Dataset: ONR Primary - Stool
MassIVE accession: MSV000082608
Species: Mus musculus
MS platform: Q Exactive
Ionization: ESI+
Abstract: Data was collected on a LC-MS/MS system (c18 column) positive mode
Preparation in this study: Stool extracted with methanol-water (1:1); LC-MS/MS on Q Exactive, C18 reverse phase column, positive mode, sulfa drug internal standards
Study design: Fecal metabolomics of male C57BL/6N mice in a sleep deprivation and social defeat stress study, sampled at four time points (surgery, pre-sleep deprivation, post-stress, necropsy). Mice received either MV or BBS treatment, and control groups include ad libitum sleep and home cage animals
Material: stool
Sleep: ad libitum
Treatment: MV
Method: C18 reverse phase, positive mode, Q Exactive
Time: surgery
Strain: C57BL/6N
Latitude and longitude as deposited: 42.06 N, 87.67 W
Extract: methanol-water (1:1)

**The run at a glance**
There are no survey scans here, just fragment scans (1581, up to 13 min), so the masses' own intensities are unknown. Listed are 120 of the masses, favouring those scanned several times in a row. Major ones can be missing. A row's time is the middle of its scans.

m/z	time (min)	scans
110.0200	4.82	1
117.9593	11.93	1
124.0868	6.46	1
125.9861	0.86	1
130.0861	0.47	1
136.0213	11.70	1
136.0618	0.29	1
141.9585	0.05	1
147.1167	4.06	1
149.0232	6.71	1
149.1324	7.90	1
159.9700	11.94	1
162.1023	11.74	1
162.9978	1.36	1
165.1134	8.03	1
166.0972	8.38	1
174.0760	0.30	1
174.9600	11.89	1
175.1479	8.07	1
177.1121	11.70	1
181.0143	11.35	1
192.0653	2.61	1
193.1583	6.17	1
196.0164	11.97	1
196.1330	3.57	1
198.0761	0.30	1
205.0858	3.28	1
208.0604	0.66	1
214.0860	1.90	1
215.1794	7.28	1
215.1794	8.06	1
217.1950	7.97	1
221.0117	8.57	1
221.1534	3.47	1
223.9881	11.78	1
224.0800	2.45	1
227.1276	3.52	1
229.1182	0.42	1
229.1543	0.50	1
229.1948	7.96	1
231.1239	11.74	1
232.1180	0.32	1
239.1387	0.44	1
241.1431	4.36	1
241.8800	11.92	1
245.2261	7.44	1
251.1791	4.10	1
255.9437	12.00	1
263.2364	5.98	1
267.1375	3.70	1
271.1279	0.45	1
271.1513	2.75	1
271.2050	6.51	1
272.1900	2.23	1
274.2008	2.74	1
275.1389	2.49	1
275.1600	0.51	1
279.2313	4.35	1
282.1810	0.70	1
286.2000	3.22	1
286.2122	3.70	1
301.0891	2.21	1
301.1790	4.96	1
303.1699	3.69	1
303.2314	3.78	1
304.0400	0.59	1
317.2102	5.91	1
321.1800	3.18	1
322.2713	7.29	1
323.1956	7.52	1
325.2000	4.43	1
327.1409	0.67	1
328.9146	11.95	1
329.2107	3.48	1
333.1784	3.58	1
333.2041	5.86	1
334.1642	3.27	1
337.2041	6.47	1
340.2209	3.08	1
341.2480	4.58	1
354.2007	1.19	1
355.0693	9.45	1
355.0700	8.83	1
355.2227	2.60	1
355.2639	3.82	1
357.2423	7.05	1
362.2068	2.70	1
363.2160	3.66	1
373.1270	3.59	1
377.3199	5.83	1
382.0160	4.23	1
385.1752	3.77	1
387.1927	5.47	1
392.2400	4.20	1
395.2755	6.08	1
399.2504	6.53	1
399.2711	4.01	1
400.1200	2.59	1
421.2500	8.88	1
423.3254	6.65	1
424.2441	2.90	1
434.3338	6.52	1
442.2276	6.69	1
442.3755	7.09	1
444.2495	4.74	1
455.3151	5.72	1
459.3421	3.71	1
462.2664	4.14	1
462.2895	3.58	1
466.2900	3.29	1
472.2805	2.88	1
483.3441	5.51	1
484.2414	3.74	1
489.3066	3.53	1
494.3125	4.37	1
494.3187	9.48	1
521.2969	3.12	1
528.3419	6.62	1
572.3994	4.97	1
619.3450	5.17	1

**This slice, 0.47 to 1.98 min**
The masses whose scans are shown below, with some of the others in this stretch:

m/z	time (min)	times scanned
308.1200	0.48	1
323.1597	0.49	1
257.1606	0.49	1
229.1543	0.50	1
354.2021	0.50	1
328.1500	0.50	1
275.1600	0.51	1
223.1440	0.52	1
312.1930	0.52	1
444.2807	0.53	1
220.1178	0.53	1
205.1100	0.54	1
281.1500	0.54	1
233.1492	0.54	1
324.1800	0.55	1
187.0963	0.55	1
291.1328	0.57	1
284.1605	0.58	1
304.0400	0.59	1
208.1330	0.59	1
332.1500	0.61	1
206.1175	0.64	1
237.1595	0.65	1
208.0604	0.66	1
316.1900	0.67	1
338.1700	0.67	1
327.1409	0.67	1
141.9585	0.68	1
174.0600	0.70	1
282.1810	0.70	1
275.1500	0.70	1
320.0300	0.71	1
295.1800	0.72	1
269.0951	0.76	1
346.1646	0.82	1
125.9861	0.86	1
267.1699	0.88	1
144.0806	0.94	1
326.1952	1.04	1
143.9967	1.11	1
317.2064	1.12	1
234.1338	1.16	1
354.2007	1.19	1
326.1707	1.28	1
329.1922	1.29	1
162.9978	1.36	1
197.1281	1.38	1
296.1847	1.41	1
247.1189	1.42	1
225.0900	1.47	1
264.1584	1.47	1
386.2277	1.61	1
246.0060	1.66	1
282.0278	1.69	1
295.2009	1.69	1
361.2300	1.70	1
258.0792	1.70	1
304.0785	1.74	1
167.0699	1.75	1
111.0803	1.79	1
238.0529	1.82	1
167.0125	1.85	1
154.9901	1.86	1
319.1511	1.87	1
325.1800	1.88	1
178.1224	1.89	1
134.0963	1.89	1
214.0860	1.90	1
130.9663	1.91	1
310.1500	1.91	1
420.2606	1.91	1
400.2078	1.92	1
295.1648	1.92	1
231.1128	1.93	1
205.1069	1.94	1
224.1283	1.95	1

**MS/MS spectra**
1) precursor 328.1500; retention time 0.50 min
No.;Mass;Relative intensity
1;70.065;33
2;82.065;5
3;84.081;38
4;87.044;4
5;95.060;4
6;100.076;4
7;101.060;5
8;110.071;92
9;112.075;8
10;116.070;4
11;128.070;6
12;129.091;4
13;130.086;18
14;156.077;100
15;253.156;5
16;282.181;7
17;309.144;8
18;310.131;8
Tentatively Glutamyltyrosine, NC(CCC(=O)NC(Cc1ccc(O)cc1)C(=O)O)C(=O)O or a related isomer (C14H18N2O6, [M+NH4]+). This ion alone may not settle the call. Confidence 0.65.

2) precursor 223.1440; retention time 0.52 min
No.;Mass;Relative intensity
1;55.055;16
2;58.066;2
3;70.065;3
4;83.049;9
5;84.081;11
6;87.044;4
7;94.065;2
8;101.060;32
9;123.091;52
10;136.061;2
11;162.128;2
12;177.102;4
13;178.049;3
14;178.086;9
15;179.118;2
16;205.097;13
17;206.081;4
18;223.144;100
Best ion formula, uncertain: C12H19N2O2+. Confidence 0.64.

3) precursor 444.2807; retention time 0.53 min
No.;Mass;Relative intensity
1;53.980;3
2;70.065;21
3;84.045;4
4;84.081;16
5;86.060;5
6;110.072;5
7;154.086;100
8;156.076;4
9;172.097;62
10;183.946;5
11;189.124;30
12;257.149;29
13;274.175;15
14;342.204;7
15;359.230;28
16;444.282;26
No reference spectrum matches. No formula scored well. Low-mass fragments fit 154.086 C8H12NO2+, 86.060 C4H8NO+, 84.081 C5H10N+, 70.065 C4H8N+. Commonly read as 84.081 (lysine or pipecolate immonium), 70.065 (proline immonium), though other structures fit.

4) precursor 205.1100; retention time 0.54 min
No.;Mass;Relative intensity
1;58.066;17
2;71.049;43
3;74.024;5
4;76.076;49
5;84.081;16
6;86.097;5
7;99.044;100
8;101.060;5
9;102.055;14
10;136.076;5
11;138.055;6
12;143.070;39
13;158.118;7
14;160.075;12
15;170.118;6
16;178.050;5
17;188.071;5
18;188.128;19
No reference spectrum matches. No formula scored well. Low-mass fragments fit 138.055 C7H8NO2+, 84.081 C5H10N+, 76.076 C3H10NO+, 71.049 C4H7O+, 58.066 C3H8N+. Commonly read as 84.081 (lysine or pipecolate immonium), though other structures fit.

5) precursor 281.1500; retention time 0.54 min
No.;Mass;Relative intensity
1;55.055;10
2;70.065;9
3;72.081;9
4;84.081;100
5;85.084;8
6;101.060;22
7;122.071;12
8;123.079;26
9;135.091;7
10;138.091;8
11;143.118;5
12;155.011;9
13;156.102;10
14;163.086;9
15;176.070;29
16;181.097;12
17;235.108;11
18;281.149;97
Best ion formula, uncertain: C14H21N2O4+. Confidence 0.59.
Chance of each structure for C14H20N2O4 [M+H]+: 2-(5-aminopentanoylamino)-3-(4-hydroxyphenyl)propanoic acid, NCCCCC(=O)NC(Cc1ccc(O)cc1)C(=O)O (0.21); Val-Tyr, CC(C)C(N)C(=O)NC(Cc1ccc(O)cc1)C(=O)O (0.15); something else (0.64)

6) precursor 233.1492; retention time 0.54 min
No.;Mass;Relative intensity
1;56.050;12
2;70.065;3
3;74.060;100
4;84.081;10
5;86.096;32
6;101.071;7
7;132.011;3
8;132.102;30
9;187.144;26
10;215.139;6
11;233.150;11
Likely formula C10H20N2O4 ([M+H]+, ion C10H21N2O4+). Confidence 0.98. Class: Carboxylic acids and derivatives.

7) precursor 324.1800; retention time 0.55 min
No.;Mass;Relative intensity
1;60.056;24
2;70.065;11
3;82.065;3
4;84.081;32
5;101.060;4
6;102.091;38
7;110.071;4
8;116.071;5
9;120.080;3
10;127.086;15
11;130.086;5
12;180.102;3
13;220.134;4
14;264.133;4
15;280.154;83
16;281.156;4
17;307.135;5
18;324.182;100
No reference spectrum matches. Candidate ion formulas, none certain: C17H26NO5+, score 0.38. Low-mass fragments fit 127.086 C6H11N2O+, 116.071 C5H10NO2+, 102.091 C5H12NO+, 84.081 C5H10N+, 70.065 C4H8N+. Commonly read as 84.081 (lysine or pipecolate immonium), though other structures fit.

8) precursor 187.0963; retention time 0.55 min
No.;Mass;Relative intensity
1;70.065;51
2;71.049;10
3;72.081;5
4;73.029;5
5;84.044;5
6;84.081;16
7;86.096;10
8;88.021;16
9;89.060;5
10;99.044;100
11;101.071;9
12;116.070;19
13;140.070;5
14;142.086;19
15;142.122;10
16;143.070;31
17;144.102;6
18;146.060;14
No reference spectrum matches. No formula scored well. Low-mass fragments fit 143.070 C7H11O3+, 142.086 C7H12NO2+, 116.070 C5H10NO2+, 99.044 C5H7O2+, 70.065 C4H8N+. Commonly read as 70.065 (proline immonium), though other structures fit.

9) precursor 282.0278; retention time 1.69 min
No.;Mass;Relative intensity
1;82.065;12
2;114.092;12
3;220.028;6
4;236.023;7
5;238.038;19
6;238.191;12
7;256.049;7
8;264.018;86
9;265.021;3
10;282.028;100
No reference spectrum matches. Candidate ion formulas, none certain: C8H12NO8S+, score 0.81. The first would be C8H11NO8S as [M+H]+. Mass differences fit H2O to 264.018, CO2 to 238.038. Low-mass fragments fit 114.092 C6H12NO+, 82.065 C5H8N+.

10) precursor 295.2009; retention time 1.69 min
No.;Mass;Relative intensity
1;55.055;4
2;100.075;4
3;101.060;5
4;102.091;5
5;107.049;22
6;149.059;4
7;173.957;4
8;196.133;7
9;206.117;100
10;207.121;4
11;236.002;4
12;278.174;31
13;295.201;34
Ion formula C16H27N2O3+; adduct and structure open. A better scan would help confirm this. Confidence 0.96.

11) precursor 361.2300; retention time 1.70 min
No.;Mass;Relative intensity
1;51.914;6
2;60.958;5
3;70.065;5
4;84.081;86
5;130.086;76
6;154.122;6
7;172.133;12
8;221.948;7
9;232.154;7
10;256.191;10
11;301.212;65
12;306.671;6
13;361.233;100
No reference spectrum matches. No formula scored well. Low-mass fragments fit 154.122 C9H16NO+, 130.086 C6H12NO2+, 84.081 C5H10N+, 70.065 C4H8N+. Commonly read as 84.081 (lysine or pipecolate immonium), though other structures fit.

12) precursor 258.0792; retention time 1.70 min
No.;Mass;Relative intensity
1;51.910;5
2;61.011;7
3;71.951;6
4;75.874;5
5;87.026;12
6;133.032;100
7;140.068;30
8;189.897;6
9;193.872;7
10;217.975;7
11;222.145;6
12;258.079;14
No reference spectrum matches. Candidate ion formulas, none certain: C11H16NO4S+, score 0.36.

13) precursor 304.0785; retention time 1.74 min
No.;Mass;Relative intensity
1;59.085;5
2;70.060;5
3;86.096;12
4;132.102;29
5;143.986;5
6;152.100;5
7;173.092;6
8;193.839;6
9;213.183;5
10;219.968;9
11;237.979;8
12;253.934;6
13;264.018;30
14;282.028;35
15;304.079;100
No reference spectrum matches. No formula scored well. Low-mass fragments fit 132.102 C6H14NO2+, 86.096 C5H12N+, 59.085 C4H11+. Commonly read as 86.096 (leucine or isoleucine immonium), though other structures fit.

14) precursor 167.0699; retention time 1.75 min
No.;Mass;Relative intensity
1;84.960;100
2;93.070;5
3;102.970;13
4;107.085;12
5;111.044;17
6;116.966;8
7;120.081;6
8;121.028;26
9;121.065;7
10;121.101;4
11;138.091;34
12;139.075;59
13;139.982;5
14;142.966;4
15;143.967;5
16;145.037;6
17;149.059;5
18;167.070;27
Likely formula C9H10O3 ([M+H]+, ion C9H11O3+).

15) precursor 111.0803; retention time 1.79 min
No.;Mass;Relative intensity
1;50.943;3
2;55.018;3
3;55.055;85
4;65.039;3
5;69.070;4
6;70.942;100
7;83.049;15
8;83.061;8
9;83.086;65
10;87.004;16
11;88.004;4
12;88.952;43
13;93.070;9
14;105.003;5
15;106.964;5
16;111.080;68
Ion formula C7H11O+; adduct and structure open. Confidence 1.00.

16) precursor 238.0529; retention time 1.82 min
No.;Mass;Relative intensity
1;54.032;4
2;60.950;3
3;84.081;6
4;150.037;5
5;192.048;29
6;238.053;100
Best ion formula, uncertain: C11H12NO3S+. Confidence 0.61.

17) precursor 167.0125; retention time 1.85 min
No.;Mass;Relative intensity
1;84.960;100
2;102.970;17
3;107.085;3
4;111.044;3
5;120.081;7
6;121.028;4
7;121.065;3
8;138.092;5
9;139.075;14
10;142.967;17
Reads as calcium adduct ion (CaC5H7N2O2+). Confidence 0.71.

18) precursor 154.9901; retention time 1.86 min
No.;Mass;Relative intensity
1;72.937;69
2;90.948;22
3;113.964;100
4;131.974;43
Reads as inorganic or metal-containing ion. Confidence 0.80.

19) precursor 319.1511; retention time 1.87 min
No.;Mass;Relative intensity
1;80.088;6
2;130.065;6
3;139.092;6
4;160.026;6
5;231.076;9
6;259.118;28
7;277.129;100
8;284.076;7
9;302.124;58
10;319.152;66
Best ion formula, uncertain: C14H19N6O3+. Confidence 0.77.

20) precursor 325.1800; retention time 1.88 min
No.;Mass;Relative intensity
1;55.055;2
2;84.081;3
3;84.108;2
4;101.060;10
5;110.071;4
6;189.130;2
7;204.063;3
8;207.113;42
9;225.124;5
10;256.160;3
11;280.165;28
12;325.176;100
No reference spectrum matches. No formula scored well. Low-mass fragments fit 110.071 C5H8N3+, 101.060 C5H9O2+, 84.081 C5H10N+, 55.055 C4H7+.

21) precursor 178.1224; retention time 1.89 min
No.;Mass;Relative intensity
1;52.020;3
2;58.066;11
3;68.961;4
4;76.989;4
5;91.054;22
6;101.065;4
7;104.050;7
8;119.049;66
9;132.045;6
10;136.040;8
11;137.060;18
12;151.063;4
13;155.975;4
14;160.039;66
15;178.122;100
Likely formula C11H15NO ([M+H]+, ion C11H16NO+). Confidence 0.90.

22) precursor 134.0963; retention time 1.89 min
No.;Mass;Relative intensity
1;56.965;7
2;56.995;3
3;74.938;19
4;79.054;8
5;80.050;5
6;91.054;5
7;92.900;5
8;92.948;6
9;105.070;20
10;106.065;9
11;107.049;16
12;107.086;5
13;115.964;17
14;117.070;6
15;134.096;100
Ion formula C9H12N+; adduct and structure open. Possibly formed in the source.

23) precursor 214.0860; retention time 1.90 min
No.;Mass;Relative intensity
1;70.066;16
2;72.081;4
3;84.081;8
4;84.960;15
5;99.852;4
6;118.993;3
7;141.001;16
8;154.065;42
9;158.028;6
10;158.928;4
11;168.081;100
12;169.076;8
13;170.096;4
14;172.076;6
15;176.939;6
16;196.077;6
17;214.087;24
Likely formula C13H11NO2 ([M+H]+, ion C13H12NO2+). Confidence 0.72.

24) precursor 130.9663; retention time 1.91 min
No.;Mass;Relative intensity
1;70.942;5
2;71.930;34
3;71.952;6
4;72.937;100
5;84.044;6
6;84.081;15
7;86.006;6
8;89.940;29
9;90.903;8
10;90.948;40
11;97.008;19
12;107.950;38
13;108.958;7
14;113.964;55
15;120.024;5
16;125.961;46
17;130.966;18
Reads as inorganic or metal-containing ion. Confidence 0.80.

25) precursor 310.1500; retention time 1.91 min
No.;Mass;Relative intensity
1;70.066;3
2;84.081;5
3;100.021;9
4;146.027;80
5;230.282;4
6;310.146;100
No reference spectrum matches. Candidate ion formulas, none certain: C13H28NO3S2+, score 0.13. Low-mass fragments fit 84.081 C5H10N+.

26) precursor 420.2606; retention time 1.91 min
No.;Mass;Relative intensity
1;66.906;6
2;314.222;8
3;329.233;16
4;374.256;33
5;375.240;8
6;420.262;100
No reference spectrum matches. No formula scored well. Mass differences fit CH3NO to 375.240, CH2O2 to 374.256.

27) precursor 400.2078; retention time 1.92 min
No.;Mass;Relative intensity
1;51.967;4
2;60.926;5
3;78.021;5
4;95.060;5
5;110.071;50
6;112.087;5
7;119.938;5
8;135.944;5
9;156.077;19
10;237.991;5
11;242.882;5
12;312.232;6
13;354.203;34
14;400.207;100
Best ion formula, uncertain: C18H30N3O7+. This ion alone may not settle the call. Confidence 0.66.

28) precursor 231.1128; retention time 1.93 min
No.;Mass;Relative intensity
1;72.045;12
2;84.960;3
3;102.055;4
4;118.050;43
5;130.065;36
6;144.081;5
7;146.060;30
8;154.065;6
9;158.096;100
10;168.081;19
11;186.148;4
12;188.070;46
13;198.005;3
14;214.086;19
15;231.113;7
Likely Tetrahydroharman-3-carboxylic acid, CC1NC(C(=O)O)Cc2c1[nH]c1ccccc21 (C13H14N2O2, [M+H]+). Confidence 0.86. Class: Harmala alkaloids.
Chance of each structure for C13H14N2O2 [M+H]+: Tetrahydroharman-3-carboxylic acid, CC1NC(C(=O)O)Cc2c1[nH]c1ccccc21 (0.86); something else (0.14)

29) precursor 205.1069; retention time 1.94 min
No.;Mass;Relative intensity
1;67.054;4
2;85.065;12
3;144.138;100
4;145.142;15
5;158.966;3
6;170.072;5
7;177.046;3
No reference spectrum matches. No formula scored well. Low-mass fragments fit 85.065 C5H9O+.

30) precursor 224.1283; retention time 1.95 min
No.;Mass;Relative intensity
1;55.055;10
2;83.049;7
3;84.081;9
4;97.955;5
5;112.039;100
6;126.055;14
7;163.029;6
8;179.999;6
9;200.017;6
Best ion formula, uncertain: C12H18NO3+. Confidence 0.82.

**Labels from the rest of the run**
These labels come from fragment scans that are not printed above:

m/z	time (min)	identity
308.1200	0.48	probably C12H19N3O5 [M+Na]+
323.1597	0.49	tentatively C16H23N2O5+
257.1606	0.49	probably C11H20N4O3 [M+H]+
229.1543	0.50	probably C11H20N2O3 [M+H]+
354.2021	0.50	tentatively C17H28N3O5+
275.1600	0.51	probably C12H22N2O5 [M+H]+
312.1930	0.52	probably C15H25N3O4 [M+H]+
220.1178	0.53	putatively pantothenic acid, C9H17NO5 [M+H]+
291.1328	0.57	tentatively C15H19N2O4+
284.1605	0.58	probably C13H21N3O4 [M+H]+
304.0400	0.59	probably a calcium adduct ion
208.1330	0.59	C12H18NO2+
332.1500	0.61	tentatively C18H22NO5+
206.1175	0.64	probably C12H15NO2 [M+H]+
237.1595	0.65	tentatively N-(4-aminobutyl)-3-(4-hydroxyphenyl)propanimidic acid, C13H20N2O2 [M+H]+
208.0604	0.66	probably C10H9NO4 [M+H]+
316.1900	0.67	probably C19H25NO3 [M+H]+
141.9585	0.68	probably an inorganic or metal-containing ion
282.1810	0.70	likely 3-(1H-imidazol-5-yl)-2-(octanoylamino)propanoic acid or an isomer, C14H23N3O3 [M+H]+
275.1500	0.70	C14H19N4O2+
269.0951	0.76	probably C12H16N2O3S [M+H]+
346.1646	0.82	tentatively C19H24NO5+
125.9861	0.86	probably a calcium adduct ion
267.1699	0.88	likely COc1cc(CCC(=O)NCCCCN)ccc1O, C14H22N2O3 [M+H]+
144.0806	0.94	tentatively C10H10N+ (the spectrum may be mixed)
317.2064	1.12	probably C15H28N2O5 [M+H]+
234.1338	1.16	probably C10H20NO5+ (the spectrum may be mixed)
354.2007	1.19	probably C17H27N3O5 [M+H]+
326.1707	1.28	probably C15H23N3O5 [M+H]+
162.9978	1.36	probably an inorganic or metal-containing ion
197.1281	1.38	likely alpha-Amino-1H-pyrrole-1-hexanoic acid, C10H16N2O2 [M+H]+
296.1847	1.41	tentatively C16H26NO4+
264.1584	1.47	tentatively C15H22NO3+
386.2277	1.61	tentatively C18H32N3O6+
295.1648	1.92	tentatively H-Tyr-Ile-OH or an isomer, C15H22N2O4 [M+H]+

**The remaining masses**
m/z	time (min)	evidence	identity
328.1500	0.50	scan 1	tentatively Glutamyltyrosine or an isomer, C14H18N2O6 [M+NH4]+
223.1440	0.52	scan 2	tentatively C12H19N2O2+
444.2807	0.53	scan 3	not assigned
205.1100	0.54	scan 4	not assigned
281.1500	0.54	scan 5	tentatively C14H21N2O4+
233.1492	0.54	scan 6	probably C10H20N2O4 [M+H]+
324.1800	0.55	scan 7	not assigned
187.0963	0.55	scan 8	not assigned
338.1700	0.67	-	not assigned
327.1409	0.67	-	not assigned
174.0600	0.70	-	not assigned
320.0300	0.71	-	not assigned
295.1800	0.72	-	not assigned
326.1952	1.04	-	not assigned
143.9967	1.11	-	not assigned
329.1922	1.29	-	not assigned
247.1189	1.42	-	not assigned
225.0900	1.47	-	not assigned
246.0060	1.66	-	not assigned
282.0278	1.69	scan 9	not assigned
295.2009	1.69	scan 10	probably C16H27N2O3+
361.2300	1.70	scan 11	not assigned
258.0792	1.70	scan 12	not assigned
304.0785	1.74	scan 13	not assigned
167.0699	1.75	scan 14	probably C9H10O3 [M+H]+
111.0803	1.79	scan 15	C7H11O+
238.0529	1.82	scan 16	tentatively C11H12NO3S+
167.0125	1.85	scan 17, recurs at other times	probably a calcium adduct ion (perhaps background, or a peak's tail)
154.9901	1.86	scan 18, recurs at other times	probably an inorganic or metal-containing ion (perhaps background, or a peak's tail)
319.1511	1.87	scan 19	tentatively C14H19N6O3+
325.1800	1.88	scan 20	not assigned
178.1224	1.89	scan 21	probably C11H15NO [M+H]+
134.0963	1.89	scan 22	probably C9H12N+
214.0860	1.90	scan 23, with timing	probably [M+H-NH3]+ of the molecule that gives 231.1128 (likely Tetrahydroharman-3-carboxylic acid)
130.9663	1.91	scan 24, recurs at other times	probably an inorganic or metal-containing ion (perhaps background, or a peak's tail)
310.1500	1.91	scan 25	not assigned
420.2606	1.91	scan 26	not assigned
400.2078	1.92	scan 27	tentatively C18H30N3O7+
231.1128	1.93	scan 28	likely Tetrahydroharman-3-carboxylic acid, C13H14N2O2 [M+H]+
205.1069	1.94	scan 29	not assigned
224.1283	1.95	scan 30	tentatively C12H18NO3+

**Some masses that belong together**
- At 1.93 min, 2 masses probably come from one molecule, likely Tetrahydroharman-3-carboxylic acid (C13H14N2O2): 231.1128 [M+H]+ and 214.0860 [M+H-NH3]+.